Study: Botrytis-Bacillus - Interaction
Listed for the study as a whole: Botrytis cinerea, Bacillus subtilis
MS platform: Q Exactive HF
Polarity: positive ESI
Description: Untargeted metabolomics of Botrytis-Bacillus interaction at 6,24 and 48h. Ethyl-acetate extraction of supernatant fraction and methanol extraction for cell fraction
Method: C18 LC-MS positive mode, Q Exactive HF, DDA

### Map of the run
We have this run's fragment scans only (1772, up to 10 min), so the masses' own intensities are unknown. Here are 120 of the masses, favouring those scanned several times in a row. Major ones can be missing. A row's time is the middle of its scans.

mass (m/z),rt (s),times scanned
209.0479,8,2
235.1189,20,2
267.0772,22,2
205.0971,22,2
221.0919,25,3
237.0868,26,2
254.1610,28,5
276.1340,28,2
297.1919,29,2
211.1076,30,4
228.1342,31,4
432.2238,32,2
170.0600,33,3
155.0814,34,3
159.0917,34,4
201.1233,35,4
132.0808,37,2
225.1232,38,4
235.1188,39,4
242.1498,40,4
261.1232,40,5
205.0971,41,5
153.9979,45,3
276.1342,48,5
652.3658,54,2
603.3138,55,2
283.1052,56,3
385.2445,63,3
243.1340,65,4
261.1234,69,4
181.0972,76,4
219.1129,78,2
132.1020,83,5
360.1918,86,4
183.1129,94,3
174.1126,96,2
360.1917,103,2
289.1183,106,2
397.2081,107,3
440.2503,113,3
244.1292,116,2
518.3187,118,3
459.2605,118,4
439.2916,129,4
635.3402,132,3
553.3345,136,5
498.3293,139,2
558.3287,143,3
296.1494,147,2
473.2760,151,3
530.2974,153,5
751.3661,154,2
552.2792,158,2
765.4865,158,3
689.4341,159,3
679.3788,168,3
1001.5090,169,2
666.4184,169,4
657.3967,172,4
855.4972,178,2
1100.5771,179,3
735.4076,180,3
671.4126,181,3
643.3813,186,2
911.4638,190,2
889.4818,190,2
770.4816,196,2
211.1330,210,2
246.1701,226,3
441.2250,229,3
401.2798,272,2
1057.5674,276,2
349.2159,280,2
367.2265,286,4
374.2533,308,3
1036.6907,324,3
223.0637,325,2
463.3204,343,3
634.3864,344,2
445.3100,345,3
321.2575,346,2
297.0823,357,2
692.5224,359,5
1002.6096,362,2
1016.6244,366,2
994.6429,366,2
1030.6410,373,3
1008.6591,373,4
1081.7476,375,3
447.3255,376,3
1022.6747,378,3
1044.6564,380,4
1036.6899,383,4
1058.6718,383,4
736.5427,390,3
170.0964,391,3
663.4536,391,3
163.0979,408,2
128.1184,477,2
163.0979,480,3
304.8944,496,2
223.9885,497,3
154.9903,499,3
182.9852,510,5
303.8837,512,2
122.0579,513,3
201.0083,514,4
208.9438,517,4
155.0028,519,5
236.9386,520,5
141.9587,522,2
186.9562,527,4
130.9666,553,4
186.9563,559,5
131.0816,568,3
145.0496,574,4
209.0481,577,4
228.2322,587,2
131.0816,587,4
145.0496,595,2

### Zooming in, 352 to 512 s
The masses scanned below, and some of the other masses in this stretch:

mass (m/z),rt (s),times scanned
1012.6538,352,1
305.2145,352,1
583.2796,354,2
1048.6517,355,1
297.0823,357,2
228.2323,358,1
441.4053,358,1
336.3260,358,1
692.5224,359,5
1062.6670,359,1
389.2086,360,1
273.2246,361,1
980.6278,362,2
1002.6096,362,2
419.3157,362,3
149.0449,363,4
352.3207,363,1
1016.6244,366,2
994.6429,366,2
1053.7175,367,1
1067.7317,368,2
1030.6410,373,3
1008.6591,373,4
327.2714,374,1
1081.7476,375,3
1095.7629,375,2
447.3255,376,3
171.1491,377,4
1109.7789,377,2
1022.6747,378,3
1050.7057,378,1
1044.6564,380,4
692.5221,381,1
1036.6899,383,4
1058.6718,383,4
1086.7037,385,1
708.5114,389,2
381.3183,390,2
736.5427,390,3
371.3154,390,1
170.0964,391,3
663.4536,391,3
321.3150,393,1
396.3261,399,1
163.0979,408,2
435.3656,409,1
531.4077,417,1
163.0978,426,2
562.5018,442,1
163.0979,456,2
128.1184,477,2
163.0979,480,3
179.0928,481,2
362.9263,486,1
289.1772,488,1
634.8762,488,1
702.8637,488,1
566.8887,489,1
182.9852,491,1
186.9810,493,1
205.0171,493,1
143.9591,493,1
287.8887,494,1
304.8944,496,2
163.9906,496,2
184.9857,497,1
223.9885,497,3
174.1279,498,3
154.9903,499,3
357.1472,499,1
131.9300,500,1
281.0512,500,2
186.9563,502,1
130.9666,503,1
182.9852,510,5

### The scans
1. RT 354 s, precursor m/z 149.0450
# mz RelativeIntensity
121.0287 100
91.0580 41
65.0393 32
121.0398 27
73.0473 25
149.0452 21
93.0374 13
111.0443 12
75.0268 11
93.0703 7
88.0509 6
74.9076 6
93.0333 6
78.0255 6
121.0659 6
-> Small ions: 111.0443 C6H7O2+, 93.0333 C6H5O+.

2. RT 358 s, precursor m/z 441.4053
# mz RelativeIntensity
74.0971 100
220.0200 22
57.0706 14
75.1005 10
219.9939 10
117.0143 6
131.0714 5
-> Tentative composition C26H53N2O3+. (p = 0.60).
Fragment ions: 57.0706: C4H9+; 74.0971: C4H12N+; 131.0714: C6H11O3+

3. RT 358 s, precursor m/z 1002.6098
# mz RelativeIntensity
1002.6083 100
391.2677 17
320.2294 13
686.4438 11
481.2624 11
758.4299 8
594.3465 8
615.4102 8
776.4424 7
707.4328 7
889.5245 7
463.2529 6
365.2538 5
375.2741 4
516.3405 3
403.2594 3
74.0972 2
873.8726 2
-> Tentatively CC(C)CCCCCCC1CC(=O)NC(CCC(=O)O)C(=O)NC(CC(C)C)C(=O)NC(CC(C)C)C(=O)NC(C(C)C)C(=O)NC(CC(=O)O)C(=O)NC(CC(C)C)C(=O)NC(C(C)C)C(=O)O1 or a related isomer (C49H85N7O13, [M+Na]+). (p = 0.53). Likely class: Peptidomimetics.
Fragment ions: 74.0972: C4H12N+; 320.2294: C13H30N5O4+; 889.5245: C43H74N6NaO12+ (C6H11NO lost); 1002.6083: C49H85N7NaO13+ (precursor)

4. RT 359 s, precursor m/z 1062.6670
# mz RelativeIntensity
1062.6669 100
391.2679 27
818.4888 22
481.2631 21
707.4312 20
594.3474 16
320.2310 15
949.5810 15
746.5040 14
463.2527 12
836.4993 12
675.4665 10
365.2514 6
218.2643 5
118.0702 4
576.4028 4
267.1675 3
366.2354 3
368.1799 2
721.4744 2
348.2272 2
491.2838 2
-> Tentatively CC(C)CCCCCCCCC(O)CC(=O)NC(CCC(=O)O)C(=O)NC(CC(C)C)C(=O)NC(CC(C)C)C(=O)NC(C(=O)NC(CC(=O)O)C(=O)NC(CC(C)C)C(=O)NC(CC(C)C)C(=O)O)C(C)C or a related isomer (C52H93N7O14, [M+Na]+). (p = 0.51). Likely class: Carboxylic acids and derivatives.
Fragment ions: 320.2310: C16H31N3NaO2+; 365.2514: C14H33N6O5+; 366.2354: C14H32N5O6+; 1062.6669: C52H93N7NaO14+ (precursor)

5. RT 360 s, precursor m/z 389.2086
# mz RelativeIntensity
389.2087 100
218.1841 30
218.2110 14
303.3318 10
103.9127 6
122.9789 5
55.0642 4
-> Ion formula C24H30NaO3+; adduct and structure open. This ion alone may not settle the call.

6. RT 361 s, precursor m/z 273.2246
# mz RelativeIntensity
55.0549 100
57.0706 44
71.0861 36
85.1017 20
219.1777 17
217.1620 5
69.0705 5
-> Ion C16H33OS+, likely [M+H]+ of C16H32OS; structure open. (p = 0.79).
Fragment ions: 55.0549: C4H7+; 57.0706: C4H9+; 69.0705: C5H9+; 71.0861: C5H11+; 85.1017: C6H13+ (C10H20OS lost); 217.1620: C12H25OS+ (C4H8 lost); 219.1777: C12H27OS+ (C4H6 lost)

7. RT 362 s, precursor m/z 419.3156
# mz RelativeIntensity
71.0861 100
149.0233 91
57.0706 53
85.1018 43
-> Ion C26H43O4+, likely [M+H]+ of C26H42O4; structure open. (p = 0.99). Likely class: Benzene and substituted derivatives.
Fragment ions: 57.0706: C4H9+; 71.0861: C5H11+; 85.1018: C6H13+; 149.0233: C8H5O3+

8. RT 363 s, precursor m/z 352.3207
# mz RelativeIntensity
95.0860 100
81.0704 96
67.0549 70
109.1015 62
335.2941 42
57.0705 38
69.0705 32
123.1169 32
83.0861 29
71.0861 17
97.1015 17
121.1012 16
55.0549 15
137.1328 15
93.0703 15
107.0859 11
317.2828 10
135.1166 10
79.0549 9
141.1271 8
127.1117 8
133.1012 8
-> Tentatively the lipid FA 22:3 (C22H38O2, [M+NH4]+). (p = 0.51).
Fragment ions: 55.0549: C4H7+; 57.0705: C4H9+; 67.0549: C5H7+; 69.0705: C5H9+; 71.0861: C5H11+; 79.0549: C6H7+; 81.0704: C6H9+; 83.0861: C6H11+; 93.0703: C7H9+; 95.0860: C7H11+; 97.1015: C7H13+; 107.0859: C8H11+; 109.1015: C8H13+; 121.1012: C9H13+; 123.1169: C9H15+; 127.1117: C8H15O+; 133.1012: C10H13+; 135.1166: C10H15+; 137.1328: C10H17+; 141.1271: C9H17O+; 335.2941: C22H39O2+ (NH3 lost)

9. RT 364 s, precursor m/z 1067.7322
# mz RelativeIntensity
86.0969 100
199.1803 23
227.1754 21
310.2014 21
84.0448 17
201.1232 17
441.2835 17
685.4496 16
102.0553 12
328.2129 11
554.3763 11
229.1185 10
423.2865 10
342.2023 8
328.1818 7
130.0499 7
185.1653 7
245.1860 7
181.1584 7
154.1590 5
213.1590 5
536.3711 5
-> [M+NH4]+ of C54H95N7O13; probably Surfactin D, CC(C)CCCCCCCCCCC1CC(=O)NC(CCC(=O)O)C(=O)NC(CC(C)C)C(=O)NC(CC(C)C)C(=O)NC(C(C)C)C(=O)NC(CC(=O)O)C(=O)NC(CC(C)C)C(=O)NC(CC(C)C)C(=O)O1 or a near isomer. (p = 0.89). Likely class: Peptidomimetics.
Fragment ions: 84.0448: C4H6NO+; 86.0969: C5H12N+; 102.0553: C4H8NO2+; 130.0499: C5H8NO3+; 154.1590: C10H20N+; 181.1584: C12H21O+; 185.1653: C10H21N2O+; 199.1803: C11H23N2O+; 201.1232: C9H17N2O3+; 227.1754: C12H23N2O2+; 229.1185: C10H17N2O4+; 245.1860: C12H25N2O3+; 310.2014: C17H28NO4+; 328.1818: C22H22N3+; 342.2023: C16H28N3O5+; 441.2835: C20H37N6O5+

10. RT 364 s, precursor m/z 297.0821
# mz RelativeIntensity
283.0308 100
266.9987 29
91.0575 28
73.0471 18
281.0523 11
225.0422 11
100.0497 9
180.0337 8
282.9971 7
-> Reads as iron adduct ion (FeC10H25O4S+). (p = 0.68)

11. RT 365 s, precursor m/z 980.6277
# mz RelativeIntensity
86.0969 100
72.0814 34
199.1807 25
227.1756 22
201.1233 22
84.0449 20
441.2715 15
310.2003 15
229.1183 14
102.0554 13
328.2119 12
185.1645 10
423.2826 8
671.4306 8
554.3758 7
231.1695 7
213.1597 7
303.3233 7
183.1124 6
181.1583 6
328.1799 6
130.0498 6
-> Appears at about the same time as scan 3, and together they fit one molecule, C49H85N7O13, as [M+Na]+ there and [M+H]+ here. Tentatively CC(C)CCCCCCC1CC(=O)NC(CCC(=O)O)C(=O)NC(CC(C)C)C(=O)NC(CC(C)C)C(=O)NC(C(C)C)C(=O)NC(CC(=O)O)C(=O)NC(CC(C)C)C(=O)NC(C(C)C)C(=O)O1 or a related isomer (C49H85N7O13, [M+H]+). (p = 0.52). Likely class: Peptidomimetics.
Candidates for C49H85N7O13 [M+H]+, with the chance of each: CC(C)CCCCCCC1CC(=O)NC(CCC(=O)O)C(=O)NC(CC(C)C)C(=O)NC(CC(C)C)C(=O)NC(C(C)C)C(=O)NC(CC(=O)O)C(=O)NC(CC(C)C)C(=O)NC(C(C)C)C(=O)O1 (24%); CCCCCCCCCC1CC(=O)NC(CCC(=O)O)C(=O)NC(CC(C)C)C(=O)NC(CC(C)C)C(=O)NC(C(C)C)C(=O)NC(CC(=O)O)C(=O)NC(CC(C)C)C(=O)NC(C(C)C)C(=O)O1 (in silico) (3%); something else (73%)
Fragment ions: 72.0814: C4H10N+; 84.0449: C4H6NO+; 86.0969: C5H12N+; 102.0554: C4H8NO2+; 130.0498: C5H8NO3+; 181.1583: C12H21O+; 183.1124: C9H15N2O2+; 185.1645: C10H21N2O+; 199.1807: C11H23N2O+; 201.1233: C9H17N2O3+; 213.1597: C11H21N2O2+; 227.1756: C12H23N2O2+; 229.1183: C10H17N2O4+; 303.3233: C15H39N6+; 310.2003: C15H26N4O3+•; 328.2119: C17H30NO5+; 423.2826: C18H39N4O7+; 554.3758: C24H52N5O9+

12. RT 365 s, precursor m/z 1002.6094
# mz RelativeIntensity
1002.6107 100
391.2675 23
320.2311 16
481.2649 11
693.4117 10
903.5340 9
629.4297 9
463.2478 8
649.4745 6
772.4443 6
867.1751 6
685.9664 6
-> Tentatively CC(C)CCCCCCC1CC(=O)NC(CCC(=O)O)C(=O)NC(CC(C)C)C(=O)NC(CC(C)C)C(=O)NC(C(C)C)C(=O)NC(CC(=O)O)C(=O)NC(CC(C)C)C(=O)NC(C(C)C)C(=O)O1 or a related isomer (C49H85N7O13, [M+Na]+). (p = 0.51). Likely class: Peptidomimetics. This scan alone may not settle the call.
Fragment ions: 320.2311: C16H31N3NaO2+; 693.4117: C38H58N2NaO8+; 1002.6107: C49H85N7NaO13+ (precursor)

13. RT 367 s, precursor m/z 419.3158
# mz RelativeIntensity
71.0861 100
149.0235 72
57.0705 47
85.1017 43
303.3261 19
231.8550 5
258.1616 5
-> Ion C26H43O4+, likely [M+H]+ of C26H42O4; structure open. (p = 0.97). Likely class: Benzene and substituted derivatives.
Fragment ions: 57.0705: C4H9+; 71.0861: C5H11+; 85.1017: C6H13+; 149.0235: C8H5O3+

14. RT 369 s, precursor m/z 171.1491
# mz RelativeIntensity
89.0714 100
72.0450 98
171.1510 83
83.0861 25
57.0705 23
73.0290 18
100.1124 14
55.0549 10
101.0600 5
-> Candidate ion formulas, none certain: C9H19N2O+, score 0.87. Top candidate: [M+H]+ of C9H18N2O. If C9H19N2O+: fragment formulas: 100.1124 C6H14N+, 89.0714 C3H9N2O+, 83.0861 C6H11+, 72.0450 C3H6NO+, 57.0705 C4H9+, 55.0549 C4H7+.

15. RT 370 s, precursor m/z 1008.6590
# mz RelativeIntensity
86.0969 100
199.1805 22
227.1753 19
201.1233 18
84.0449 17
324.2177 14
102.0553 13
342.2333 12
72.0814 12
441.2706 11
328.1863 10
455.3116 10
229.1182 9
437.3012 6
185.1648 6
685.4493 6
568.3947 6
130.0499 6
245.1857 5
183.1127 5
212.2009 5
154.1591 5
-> Ion C51H90N7O13+, likely [M+H]+ of C51H89N7O13; structure open. (p = 0.99). Likely class: Peptidomimetics.
Fragment ions: 72.0814: C4H10N+; 84.0449: C4H6NO+; 86.0969: C5H12N+; 102.0553: C4H8NO2+; 130.0499: C5H8NO3+; 154.1591: C10H20N+; 183.1127: C9H15N2O2+; 185.1648: C10H21N2O+; 199.1805: C11H23N2O+; 201.1233: C9H17N2O3+; 212.2009: C13H26NO+; 227.1753: C12H23N2O2+; 229.1182: C10H17N2O4+; 245.1857: C12H25N2O3+; 328.1863: C15H26N3O5+; 437.3012: C24H41N2O5+; 455.3116: C24H43N2O6+

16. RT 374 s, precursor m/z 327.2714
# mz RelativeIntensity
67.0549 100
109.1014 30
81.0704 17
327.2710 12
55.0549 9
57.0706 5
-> Candidate ion formulas, none certain: C20H39OS+, score 0.35. Small ions: 109.1014 C8H13+, 81.0704 C6H9+, 67.0549 C5H7+.

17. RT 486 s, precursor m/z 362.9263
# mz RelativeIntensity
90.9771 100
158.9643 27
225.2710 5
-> Reads as salt cluster ion. (p = 0.65)

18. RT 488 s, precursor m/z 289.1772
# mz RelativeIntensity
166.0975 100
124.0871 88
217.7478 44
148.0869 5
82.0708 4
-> Ion C14H21N6O+, likely [M+H]+ of C14H20N6O; structure open. This scan alone may not settle the call. (p = 0.82).
Fragment ions: 124.0871: C6H10N3+ (C8H11N3O lost); 148.0869: C8H10N3+ (C6H11N3O lost); 166.0975: C8H12N3O+ (C6H9N3 lost)

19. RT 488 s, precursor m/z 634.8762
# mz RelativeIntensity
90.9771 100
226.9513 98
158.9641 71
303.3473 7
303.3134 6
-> Reads as salt cluster ion. (p = 0.80)

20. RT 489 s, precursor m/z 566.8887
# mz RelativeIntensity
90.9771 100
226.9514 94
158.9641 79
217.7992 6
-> Reads as salt cluster ion. (p = 0.80)

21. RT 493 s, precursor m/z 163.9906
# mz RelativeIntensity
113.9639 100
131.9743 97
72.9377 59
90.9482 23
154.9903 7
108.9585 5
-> Reads as inorganic or metal-containing ion. (p = 0.80)

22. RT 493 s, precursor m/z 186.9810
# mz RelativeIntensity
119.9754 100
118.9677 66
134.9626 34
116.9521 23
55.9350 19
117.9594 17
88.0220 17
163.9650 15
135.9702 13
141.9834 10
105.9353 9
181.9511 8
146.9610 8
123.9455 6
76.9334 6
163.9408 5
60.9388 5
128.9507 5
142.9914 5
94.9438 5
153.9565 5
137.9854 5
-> Reads as inorganic or metal-containing ion. (p = 0.80)

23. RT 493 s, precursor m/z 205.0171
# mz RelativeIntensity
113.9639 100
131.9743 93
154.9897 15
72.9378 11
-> Reads as inorganic or metal-containing ion. (p = 0.80)

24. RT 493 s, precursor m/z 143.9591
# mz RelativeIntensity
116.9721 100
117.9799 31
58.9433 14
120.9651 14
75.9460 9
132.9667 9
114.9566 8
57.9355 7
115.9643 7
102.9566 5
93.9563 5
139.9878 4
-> Reads as inorganic or metal-containing ion. (p = 0.80)

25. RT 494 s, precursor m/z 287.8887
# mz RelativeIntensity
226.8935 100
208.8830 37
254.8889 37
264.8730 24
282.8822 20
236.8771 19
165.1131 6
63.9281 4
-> Reads as inorganic or metal-containing ion. (p = 0.80)

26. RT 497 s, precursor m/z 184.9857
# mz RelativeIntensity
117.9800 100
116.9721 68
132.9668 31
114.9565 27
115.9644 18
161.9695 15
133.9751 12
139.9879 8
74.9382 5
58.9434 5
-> Reads as inorganic or metal-containing ion. (p = 0.80)

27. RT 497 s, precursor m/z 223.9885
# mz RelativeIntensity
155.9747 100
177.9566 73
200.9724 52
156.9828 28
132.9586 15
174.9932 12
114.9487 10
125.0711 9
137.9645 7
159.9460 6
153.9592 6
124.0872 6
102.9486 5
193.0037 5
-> Reads as inorganic or metal-containing ion. (p = 0.80)

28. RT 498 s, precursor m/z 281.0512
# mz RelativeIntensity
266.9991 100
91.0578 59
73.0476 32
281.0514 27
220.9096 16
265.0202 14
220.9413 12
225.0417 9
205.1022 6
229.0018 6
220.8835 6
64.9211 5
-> Reads as siloxane background ion. (p = 0.95)

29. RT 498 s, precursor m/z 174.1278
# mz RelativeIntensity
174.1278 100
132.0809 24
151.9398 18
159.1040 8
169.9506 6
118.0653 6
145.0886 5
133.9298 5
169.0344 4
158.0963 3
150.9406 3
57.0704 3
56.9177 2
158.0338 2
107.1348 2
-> Likely 2,2,4-Trimethyl-1,2-dihydroquinoline, CC1=CC(C)(C)Nc2ccccc21 (C12H15N, [M+H]+). (p = 0.80).
Candidates for C12H15N [M+H]+, with the chance of each: 2,2,4-Trimethyl-1,2-dihydroquinoline, CC1=CC(C)(C)Nc2ccccc21 (80%); something else (20%)
Fragment ions: 57.0704: C4H9+ (C8H7N lost); 118.0653: C8H8N+ (C4H8 lost); 132.0809: C9H10N+ (C3H6 lost); 145.0886: C10H11N+•; 158.0963: C11H12N+ (CH4 lost); 159.1040: C11H13N+•; 174.1278: C12H16N+ (precursor)

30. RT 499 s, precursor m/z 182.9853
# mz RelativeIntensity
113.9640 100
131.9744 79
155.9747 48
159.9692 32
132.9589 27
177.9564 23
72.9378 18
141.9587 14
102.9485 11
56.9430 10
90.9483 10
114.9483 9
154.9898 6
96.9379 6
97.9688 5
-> Reads as inorganic or metal-containing ion. (p = 0.80)

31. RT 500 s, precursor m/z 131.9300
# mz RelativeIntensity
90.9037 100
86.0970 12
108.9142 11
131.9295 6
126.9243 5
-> Reads as inorganic or metal-containing ion. (p = 0.80)

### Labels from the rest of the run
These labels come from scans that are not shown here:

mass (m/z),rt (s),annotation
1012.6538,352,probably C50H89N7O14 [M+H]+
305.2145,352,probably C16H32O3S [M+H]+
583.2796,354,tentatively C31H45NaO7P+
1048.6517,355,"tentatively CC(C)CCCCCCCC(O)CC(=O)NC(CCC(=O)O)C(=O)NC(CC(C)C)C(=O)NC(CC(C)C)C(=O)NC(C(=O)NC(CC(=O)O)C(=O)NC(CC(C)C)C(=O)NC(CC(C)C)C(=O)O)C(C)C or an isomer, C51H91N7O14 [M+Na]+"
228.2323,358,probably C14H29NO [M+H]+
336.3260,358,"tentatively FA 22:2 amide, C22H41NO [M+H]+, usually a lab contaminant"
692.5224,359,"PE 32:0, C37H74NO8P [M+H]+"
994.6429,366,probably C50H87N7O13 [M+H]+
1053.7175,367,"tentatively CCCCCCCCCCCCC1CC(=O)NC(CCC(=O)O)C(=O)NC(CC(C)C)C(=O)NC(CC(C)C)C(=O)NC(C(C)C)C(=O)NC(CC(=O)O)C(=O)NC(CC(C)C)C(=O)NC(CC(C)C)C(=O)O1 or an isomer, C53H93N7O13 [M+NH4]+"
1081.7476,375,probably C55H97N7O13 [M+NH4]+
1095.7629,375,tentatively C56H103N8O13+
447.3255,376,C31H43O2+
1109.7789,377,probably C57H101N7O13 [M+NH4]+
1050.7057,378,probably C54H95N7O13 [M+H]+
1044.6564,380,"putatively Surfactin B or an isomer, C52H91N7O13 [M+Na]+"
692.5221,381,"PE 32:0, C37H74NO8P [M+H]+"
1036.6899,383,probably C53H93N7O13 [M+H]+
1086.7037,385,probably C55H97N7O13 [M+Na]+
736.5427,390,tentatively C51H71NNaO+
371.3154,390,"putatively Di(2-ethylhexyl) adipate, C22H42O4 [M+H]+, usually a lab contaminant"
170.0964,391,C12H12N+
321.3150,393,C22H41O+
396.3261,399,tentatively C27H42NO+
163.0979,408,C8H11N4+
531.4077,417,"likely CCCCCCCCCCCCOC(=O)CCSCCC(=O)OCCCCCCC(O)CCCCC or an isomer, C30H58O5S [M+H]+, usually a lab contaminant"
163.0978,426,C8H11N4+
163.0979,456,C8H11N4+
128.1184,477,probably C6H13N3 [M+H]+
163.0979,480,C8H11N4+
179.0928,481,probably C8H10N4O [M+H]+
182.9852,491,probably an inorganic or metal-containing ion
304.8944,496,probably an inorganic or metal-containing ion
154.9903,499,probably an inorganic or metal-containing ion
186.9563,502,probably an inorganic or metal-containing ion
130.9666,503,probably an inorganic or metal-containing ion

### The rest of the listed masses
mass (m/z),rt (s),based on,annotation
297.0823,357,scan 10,probably an iron adduct ion
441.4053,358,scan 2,tentatively C26H53N2O3+
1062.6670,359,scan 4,"tentatively CC(C)CCCCCCCCC(O)CC(=O)NC(CCC(=O)O)C(=O)NC(CC(C)C)C(=O)NC(CC(C)C)C(=O)NC(C(=O)NC(CC(=O)O)C(=O)NC(CC(C)C)C(=O)NC(CC(C)C)C(=O)O)C(C)C or an isomer, C52H93N7O14 [M+Na]+"
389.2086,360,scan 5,probably C24H30NaO3+
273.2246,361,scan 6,probably C16H32OS [M+H]+
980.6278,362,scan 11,"tentatively CC(C)CCCCCCC1CC(=O)NC(CCC(=O)O)C(=O)NC(CC(C)C)C(=O)NC(CC(C)C)C(=O)NC(C(C)C)C(=O)NC(CC(=O)O)C(=O)NC(CC(C)C)C(=O)NC(C(C)C)C(=O)O1 or an isomer, C49H85N7O13 [M+H]+"
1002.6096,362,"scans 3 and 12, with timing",probably [M+Na]+ of the molecule that gives 980.6278 (C49H85N7O13)
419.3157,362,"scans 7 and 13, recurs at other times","probably C26H42O4 [M+H]+ (perhaps background, or a peak's tail)"
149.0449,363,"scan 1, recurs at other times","unassigned (perhaps background, or a peak's tail)"
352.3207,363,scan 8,"tentatively FA 22:3, C22H38O2 [M+NH4]+"
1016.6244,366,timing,probably [M+Na]+ of the molecule that gives 994.6429 (C50H87N7O13)
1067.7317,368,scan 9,"likely Surfactin D or an isomer, C54H95N7O13 [M+NH4]+"
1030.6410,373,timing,probably [M+Na]+ of the molecule that gives 1008.6591 (C51H89N7O13)
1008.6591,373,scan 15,probably C51H89N7O13 [M+H]+
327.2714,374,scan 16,unassigned
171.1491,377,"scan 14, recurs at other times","unassigned (perhaps background, or a peak's tail)"
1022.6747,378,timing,probably [M+H]+ of the molecule that gives 1044.6564 (putatively Surfactin B or an isomer)
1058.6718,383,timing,probably [M+Na]+ of the molecule that gives 1036.6899 (C53H93N7O13)
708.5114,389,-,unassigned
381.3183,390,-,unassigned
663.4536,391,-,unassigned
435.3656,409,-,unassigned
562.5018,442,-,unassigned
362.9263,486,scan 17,probably a salt cluster ion
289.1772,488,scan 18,probably C14H20N6O [M+H]+
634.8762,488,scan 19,probably a salt cluster ion
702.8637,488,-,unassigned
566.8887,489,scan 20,probably a salt cluster ion
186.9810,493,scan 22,probably an inorganic or metal-containing ion
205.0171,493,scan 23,probably an inorganic or metal-containing ion
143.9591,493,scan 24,probably an inorganic or metal-containing ion
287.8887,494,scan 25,probably an inorganic or metal-containing ion
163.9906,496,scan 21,probably an inorganic or metal-containing ion
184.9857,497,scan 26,probably an inorganic or metal-containing ion
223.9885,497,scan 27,probably an inorganic or metal-containing ion
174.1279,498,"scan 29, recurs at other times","likely 2,2,4-Trimethyl-1,2-dihydroquinoline, C12H15N [M+H]+, usually a lab contaminant (perhaps background, or a peak's tail)"
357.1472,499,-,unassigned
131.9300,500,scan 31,probably an inorganic or metal-containing ion
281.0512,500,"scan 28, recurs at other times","probably a siloxane background ion (perhaps background, or a peak's tail)"
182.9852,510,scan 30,probably an inorganic or metal-containing ion

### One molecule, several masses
- At 362 s, 2 masses probably come from one molecule, tentatively CC(C)CCCCCCC1CC(=O)NC(CCC(=O)O)C(=O)NC(CC(C)C)C(=O)NC(CC(C)C)C(=O)NC(C(C)C)C(=O)NC(CC(=O)O)C(=O)NC(CC(C)C)C(=O)NC(C(C)C)C(=O)O1 or an isomer (C49H85N7O13): 980.6278 [M+H]+ and 1002.6096 [M+Na]+.
- At 366 s, 2 masses probably come from one molecule, C50H87N7O13: 994.6429 [M+H]+ and 1016.6244 [M+Na]+.
- At 373 s, 2 masses probably come from one molecule, C51H89N7O13: 1008.6591 [M+H]+ and 1030.6410 [M+Na]+.
- At 380 s, 2 masses probably come from one molecule, putatively Surfactin B or an isomer (C52H91N7O13): 1044.6564 [M+Na]+ and 1022.6747 [M+H]+.
- At 383 s, 2 masses probably come from one molecule, C53H93N7O13: 1036.6899 [M+H]+ and 1058.6718 [M+Na]+.